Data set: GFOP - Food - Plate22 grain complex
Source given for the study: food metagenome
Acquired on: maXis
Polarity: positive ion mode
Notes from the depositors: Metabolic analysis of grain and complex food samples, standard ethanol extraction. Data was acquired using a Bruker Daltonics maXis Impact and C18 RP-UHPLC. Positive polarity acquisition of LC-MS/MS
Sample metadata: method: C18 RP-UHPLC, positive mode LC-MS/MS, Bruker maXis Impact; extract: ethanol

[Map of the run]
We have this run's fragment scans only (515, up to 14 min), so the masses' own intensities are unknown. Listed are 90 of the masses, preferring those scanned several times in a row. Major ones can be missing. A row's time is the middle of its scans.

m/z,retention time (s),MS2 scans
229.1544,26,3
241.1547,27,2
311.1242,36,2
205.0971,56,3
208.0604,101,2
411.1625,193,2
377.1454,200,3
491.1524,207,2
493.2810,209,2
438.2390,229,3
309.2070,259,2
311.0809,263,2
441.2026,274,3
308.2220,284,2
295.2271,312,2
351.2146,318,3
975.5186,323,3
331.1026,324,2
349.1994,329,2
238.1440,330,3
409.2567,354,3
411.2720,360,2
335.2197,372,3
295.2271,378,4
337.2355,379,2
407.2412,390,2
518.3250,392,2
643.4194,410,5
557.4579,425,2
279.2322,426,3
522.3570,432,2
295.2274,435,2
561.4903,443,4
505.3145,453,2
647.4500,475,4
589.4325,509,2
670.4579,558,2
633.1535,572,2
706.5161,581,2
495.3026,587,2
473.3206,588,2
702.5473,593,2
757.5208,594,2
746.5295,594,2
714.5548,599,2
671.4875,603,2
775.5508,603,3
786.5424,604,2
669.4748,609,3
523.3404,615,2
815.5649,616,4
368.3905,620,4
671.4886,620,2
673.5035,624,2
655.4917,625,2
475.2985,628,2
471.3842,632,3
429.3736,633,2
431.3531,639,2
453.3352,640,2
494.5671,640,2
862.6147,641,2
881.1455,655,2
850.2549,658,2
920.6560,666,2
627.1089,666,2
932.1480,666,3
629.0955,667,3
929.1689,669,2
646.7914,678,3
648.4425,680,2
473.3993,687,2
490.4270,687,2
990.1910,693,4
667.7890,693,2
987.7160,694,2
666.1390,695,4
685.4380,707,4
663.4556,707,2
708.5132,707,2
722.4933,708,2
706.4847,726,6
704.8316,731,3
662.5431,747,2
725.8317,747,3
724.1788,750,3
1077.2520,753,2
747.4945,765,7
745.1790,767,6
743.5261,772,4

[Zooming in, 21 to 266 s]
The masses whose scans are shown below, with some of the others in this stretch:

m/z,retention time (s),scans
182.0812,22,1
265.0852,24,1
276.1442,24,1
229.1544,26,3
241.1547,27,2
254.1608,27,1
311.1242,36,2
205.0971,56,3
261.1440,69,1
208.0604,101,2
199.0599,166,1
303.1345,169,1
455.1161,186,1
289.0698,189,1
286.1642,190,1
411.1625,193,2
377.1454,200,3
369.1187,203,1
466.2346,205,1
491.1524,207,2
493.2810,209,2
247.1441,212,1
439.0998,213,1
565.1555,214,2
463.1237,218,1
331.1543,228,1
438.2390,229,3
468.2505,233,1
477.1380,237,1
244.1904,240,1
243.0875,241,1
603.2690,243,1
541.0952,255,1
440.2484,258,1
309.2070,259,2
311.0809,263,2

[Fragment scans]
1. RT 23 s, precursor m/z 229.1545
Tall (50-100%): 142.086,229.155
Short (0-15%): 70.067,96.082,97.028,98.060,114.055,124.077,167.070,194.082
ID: Ion formula C11H21N2O3+; adduct and structure open. A better scan would help confirm this.
Assigned peaks:
  229.155 precursor
  142.086 C7H12NO2+
  124.077 C7H10NO+
  114.055 C5H8NO2+
  98.060 C5H8NO+
  97.028 C5H5O2+

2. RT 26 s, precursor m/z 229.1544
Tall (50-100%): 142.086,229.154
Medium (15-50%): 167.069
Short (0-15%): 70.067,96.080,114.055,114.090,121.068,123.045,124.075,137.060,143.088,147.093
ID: [M]+ of C11H21N2O3; best candidate, uncertain: Tmap, CC(C(=O)N1CCCC1C(=O)[O-])[N+](C)(C)C. A better scan would help confirm this.
Candidates for C11H20N2O3 [M]+, with the chance of each:
  0.63 Tmap, CC(C(=O)N1CCCC1C(=O)[O-])[N+](C)(C)C
  0.37 not listed
Assigned peaks:
  229.154 precursor
  147.093 C9H11N2+
  142.086 C7H12NO2+
  137.060 C8H9O2+
  124.075 C7H10NO+
  114.055 C5H8NO2+

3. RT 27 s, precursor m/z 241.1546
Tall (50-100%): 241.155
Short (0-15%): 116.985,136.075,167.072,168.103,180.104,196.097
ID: Tentative composition C12H21N2O3+.
Assigned peaks:
  241.155 precursor
  196.097 C10H14NO3+
  168.103 C9H14NO2+
  136.075 C8H10NO+

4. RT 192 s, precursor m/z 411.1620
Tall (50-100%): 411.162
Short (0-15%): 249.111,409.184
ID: Likely formula C18H28O9 ([M+Na]+, ion C18H28NaO9+).

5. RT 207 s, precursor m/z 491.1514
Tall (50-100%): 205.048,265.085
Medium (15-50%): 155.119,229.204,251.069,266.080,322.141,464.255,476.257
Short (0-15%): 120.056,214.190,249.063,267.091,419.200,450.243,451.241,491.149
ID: By mass alone: 155.119 C8H15N2O+, 120.056 C6H6N3+.

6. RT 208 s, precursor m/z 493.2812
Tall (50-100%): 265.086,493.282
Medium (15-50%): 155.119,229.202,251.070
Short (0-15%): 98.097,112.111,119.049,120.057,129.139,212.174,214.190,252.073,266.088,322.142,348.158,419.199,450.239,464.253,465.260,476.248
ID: Tentatively O=C1C2c3cc(ccc3OC2c2ccc(O)cc2)C2CC(O)=NCCCN1CCCCNCCCN2 or a related isomer (C28H36N4O4, [M+H]+).
Candidates for C28H36N4O4 [M+H]+, with the chance of each:
  0.35 O=C1C2c3cc(ccc3OC2c2ccc(O)cc2)C2CC(O)=NCCCN1CCCCNCCCN2
  0.12 O=C1CC2NCCCNCCCCN(CCCN1)C(=O)C=Cc1ccc(O)c(c1)Oc1ccc2cc1
  0.11 O=C1CC2NCCCNCCCCN(CCCN1)C(=O)C1c3c(cccc32)OC1c1ccc(O)cc1
  0.06 O=C1CC2NCCCCNCCCN(CCCN1)C(=O)C1c3cc2ccc3OC1c1ccc(O)cc1
  0.36 not listed
Assigned peaks:
  493.282 precursor
  464.253 C27H34N3O4+
  450.239 C26H32N3O4+
  419.199 C25H27N2O4+
  265.086 C17H13O3+
  251.070 C16H11O3+
  229.202 C11H25N4O+
  129.139 C7H17N2+
  119.049 C8H7O+
  112.111 C7H14N+
  98.097 C6H12N+

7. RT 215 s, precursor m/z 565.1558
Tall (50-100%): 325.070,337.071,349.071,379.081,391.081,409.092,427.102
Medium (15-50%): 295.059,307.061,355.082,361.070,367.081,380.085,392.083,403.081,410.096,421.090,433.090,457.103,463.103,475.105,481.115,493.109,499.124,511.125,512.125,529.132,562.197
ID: Ion formula C26H29O14+; adduct and structure open.

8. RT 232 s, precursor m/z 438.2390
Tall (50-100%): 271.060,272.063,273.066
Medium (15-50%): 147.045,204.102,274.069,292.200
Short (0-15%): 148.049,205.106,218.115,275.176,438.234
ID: Ion formula C25H32N3O4+; adduct and structure open. Some main peaks are unassigned, so the spectrum may be mixed.

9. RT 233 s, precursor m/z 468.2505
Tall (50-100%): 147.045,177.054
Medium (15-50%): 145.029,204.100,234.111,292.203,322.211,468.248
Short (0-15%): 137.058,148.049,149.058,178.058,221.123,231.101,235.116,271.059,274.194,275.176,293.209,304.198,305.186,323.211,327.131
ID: Likely formula C26H33N3O5 ([M+H]+, ion C26H34N3O5+).
Candidates for C26H33N3O5 [M+H]+, with the chance of each:
  0.22 COc1cc(C=CC(=O)NCCCN(CCCCN)C(=O)C=Cc2ccc(O)cc2)ccc1O
  0.21 COc1cc(C=CC(=O)N(CCCCN)CCCNC(=O)C=Cc2ccc(O)cc2)ccc1O
  0.05 COc1cc(C=CC(=O)N(CCCN)CCCCNC(=O)C=Cc2ccc(O)cc2)ccc1O
  0.03 COc1cc(C=CC(=O)NCCCCNCCCNC(=O)C=Cc2ccc(O)cc2)ccc1O
  0.49 not listed
Assigned peaks:
  468.248 precursor
  305.186 C17H25N2O3+
  292.203 C16H26N3O2+
  275.176 C16H23N2O2+
  177.054 C8H7N3O2+•
  147.045 C9H7O2+
  145.029 C9H5O2+

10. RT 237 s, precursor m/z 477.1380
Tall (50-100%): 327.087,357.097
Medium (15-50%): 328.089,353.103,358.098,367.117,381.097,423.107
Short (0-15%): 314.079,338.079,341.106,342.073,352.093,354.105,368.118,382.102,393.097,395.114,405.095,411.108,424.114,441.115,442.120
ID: [M+H]+ of C23H24O11; probably COc1cc(-c2cc(=O)c3c(O)c(C4OC(CO)C(O)C(O)C4O)c(OC)cc3o2)ccc1O or a near isomer.
Assigned peaks:
  423.107 C23H19O8+
  411.108 C22H19O8+
  395.114 C22H19O7+
  393.097 C22H17O7+
  381.097 C21H17O7+
  367.117 C21H19O6+
  357.097 C19H17O7+
  353.103 C20H17O6+
  327.087 C18H15O6+

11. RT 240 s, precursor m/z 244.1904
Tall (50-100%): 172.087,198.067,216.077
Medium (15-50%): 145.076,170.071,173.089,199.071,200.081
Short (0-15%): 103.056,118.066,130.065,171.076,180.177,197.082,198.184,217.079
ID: Tentative composition C13H26NO3+. Some main peaks are unassigned, so the spectrum may be mixed.

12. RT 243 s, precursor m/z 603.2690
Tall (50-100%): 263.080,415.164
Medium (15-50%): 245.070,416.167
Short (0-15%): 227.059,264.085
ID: Ranked ion formulas (unconfirmed): C32H40N2NaO8+, score 0.15.

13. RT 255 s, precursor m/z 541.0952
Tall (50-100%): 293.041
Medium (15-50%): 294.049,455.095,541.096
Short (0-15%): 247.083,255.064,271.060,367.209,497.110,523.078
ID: [M+Na]+ of C24H22O13; probably Malonylgenistin, O=C(O)CC(=O)OCC1OC(Oc2cc(O)c3c(=O)c(-c4ccc(O)cc4)coc3c2)C(O)C(O)C1O or a near isomer.
Candidates for C24H22O13 [M+Na]+, with the chance of each:
  0.23 Malonylgenistin, O=C(O)CC(=O)OCC1OC(Oc2cc(O)c3c(=O)c(-c4ccc(O)cc4)coc3c2)C(O)C(O)C1O
  0.16 O=C(O)CC(=O)OCC1OC(Oc2cc(O)c3c(=O)cc(-c4ccc(O)cc4)oc3c2)C(O)C(O)C1O
  0.61 not listed
Assigned peaks:
  541.096 precursor
  455.095 C21H20NaO10+
  293.041 C15H10NaO5+
  271.060 C15H11O5+
  255.064 C13H12NaO4+
  247.083 C10H15O7+

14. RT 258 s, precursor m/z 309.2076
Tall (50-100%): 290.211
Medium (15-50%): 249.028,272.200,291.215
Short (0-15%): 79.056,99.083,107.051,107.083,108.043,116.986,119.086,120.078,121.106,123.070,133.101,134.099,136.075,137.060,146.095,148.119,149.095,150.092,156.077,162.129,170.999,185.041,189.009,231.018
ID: By mass alone: 162.129 C11H16N+, 133.101 C10H13+, 119.086 C9H11+.

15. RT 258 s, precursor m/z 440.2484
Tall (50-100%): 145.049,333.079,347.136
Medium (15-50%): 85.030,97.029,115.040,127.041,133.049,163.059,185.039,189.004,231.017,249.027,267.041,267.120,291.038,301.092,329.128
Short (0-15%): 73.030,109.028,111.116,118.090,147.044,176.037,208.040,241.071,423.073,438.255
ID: Tentative composition C19H38NO10+. This ion alone may not settle the call.

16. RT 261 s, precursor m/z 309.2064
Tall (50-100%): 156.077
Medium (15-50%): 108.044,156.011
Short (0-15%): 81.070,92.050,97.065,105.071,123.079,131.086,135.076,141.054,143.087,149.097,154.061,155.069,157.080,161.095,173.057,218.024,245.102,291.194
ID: By mass alone: 105.071 C8H9+.

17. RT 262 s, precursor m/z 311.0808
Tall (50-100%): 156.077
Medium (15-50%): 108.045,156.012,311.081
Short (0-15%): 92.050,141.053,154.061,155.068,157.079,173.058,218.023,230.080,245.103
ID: Likely Sulfadimethoxine, COc1cc(NS(=O)(=O)c2ccc(N)cc2)nc(OC)n1 (C12H14N4O4S, [M+H]+).
Candidates for C12H14N4O4S [M+H]+, with the chance of each:
  0.79 Sulfadimethoxine, COc1cc(NS(=O)(=O)c2ccc(N)cc2)nc(OC)n1
  0.09 sulphamoprine, COc1cc(OC)nc(NS(=O)(=O)c2ccc(N)cc2)n1
  0.05 Sulfadoxine, COc1ncnc(NS(=O)(=O)c2ccc(N)cc2)c1OC
  0.07 not listed
Assigned peaks:
  311.081 precursor
  245.103 C12H13N4O2+
  218.023 C6H8N3O4S+
  156.077 C6H10N3O2+
  156.012 C6H6NO2S+
  154.061 C6H8N3O2+
  108.045 C6H6NO+
  92.050 C6H6N+

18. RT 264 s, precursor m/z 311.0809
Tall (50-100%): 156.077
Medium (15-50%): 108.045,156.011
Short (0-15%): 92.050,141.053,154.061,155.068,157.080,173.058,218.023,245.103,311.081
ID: Likely Sulfadimethoxine, COc1cc(NS(=O)(=O)c2ccc(N)cc2)nc(OC)n1 (C12H14N4O4S, [M+H]+). Likely class: Benzene and substituted derivatives.
Candidates for C12H14N4O4S [M+H]+, with the chance of each:
  0.79 Sulfadimethoxine, COc1cc(NS(=O)(=O)c2ccc(N)cc2)nc(OC)n1
  0.09 sulphamoprine, COc1cc(OC)nc(NS(=O)(=O)c2ccc(N)cc2)n1
  0.05 Sulfadoxine, COc1ncnc(NS(=O)(=O)c2ccc(N)cc2)c1OC
  0.07 not listed
Assigned peaks:
  311.081 precursor
  245.103 C12H13N4O2+
  218.023 C6H8N3O4S+
  156.077 C6H10N3O2+
  156.011 C6H6NO2S+
  154.061 C6H8N3O2+
  108.045 C6H6NO+
  92.050 C6H6N+

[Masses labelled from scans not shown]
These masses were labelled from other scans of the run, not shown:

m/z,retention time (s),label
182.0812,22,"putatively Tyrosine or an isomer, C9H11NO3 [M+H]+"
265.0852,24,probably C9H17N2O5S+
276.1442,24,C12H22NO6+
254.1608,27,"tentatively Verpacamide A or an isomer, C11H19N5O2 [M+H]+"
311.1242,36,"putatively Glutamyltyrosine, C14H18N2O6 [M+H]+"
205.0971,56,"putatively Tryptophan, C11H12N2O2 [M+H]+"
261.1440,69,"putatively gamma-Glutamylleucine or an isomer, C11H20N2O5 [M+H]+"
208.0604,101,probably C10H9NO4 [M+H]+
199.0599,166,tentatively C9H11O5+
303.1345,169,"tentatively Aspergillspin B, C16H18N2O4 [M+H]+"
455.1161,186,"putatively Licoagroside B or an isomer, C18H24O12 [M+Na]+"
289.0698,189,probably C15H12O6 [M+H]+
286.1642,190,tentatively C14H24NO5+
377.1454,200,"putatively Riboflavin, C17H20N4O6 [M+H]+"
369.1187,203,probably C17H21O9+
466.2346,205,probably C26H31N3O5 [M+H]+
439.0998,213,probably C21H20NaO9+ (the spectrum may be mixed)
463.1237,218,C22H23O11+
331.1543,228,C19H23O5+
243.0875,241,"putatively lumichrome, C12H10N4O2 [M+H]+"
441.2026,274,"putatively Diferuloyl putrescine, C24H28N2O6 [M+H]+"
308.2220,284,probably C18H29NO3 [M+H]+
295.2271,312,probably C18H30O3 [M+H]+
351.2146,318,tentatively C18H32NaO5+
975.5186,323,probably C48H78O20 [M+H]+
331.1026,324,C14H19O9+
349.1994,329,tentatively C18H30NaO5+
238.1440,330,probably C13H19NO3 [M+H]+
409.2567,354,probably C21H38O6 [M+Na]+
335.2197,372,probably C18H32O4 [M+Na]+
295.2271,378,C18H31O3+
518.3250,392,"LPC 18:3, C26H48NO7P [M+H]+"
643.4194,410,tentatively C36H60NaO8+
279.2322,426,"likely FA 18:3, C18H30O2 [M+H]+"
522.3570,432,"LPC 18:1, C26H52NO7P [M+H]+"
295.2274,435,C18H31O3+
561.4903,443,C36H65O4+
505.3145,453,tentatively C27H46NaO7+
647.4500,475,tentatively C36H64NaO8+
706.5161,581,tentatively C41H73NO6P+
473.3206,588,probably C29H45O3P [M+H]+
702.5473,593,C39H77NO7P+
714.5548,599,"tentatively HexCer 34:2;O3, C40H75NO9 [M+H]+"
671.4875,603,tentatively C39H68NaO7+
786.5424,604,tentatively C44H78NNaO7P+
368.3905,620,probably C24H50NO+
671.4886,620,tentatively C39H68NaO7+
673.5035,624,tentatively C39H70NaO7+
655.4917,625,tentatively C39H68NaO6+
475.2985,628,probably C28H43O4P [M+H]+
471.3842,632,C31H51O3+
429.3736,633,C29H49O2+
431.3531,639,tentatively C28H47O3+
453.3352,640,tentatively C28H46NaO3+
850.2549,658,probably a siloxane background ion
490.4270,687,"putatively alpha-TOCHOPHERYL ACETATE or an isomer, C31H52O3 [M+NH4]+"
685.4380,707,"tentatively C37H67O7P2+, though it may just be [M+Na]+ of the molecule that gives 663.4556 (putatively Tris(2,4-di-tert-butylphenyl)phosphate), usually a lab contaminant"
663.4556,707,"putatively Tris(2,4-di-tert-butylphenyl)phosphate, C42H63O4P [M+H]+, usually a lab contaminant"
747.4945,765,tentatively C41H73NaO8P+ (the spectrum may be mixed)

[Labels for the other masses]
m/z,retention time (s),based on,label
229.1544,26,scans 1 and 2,"tentatively Tmap, C11H21N2O3 [M]+"
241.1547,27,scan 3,tentatively C12H21N2O3+
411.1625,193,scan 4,probably C18H28O9 [M+Na]+
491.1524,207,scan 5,unknown
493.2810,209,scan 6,"tentatively O=C1C2c3cc(ccc3OC2c2ccc(O)cc2)C2CC(O)=NCCCN1CCCCNCCCN2 or an isomer, C28H36N4O4 [M+H]+"
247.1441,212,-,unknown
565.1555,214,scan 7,probably C26H29O14+
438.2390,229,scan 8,probably C25H32N3O4+ (the spectrum may be mixed)
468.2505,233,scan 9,probably C26H33N3O5 [M+H]+
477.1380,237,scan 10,"likely COc1cc(-c2cc(=O)c3c(O)c(C4OC(CO)C(O)C(O)C4O)c(OC)cc3o2)ccc1O or an isomer, C23H24O11 [M+H]+"
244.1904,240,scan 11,tentatively C13H26NO3+ (the spectrum may be mixed)
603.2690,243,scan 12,unknown
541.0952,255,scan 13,"likely Malonylgenistin or an isomer, C24H22O13 [M+Na]+"
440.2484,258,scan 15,tentatively C19H38NO10+
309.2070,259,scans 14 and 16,unknown
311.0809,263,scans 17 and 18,"likely Sulfadimethoxine, C12H14N4O4S [M+H]+, often an added standard"
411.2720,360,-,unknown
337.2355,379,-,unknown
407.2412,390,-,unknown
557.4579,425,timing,probably [2M+H]+ of the molecule that gives 279.2322 (likely FA 18:3)
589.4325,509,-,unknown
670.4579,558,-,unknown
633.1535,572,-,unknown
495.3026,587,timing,probably [M+Na]+ of the molecule that gives 473.3206 (C29H45O3P)
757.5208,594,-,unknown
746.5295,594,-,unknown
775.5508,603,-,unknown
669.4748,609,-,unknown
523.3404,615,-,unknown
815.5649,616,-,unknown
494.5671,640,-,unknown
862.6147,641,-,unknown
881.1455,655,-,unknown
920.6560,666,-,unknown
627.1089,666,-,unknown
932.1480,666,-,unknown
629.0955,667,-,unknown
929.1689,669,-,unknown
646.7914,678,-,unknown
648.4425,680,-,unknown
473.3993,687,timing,probably [M+H]+ of the molecule that gives 490.4270 (putatively alpha-TOCHOPHERYL ACETATE or an isomer)
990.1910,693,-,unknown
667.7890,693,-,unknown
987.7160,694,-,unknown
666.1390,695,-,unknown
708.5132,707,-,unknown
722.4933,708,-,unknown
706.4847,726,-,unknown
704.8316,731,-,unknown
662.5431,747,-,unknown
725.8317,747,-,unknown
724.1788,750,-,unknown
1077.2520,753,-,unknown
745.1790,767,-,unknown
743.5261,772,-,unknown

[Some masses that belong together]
- At 426 s, 2 masses probably come from one molecule, likely FA 18:3 (C18H30O2): 279.2322 [M+H]+ and 557.4579 [2M+H]+.
- At 588 s, 2 masses probably come from one molecule, C29H45O3P: 473.3206 [M+H]+ and 495.3026 [M+Na]+.
- At 687 s, 2 masses probably come from one molecule, putatively alpha-TOCHOPHERYL ACETATE or an isomer (C31H52O3): 490.4270 [M+NH4]+ and 473.3993 [M+H]+.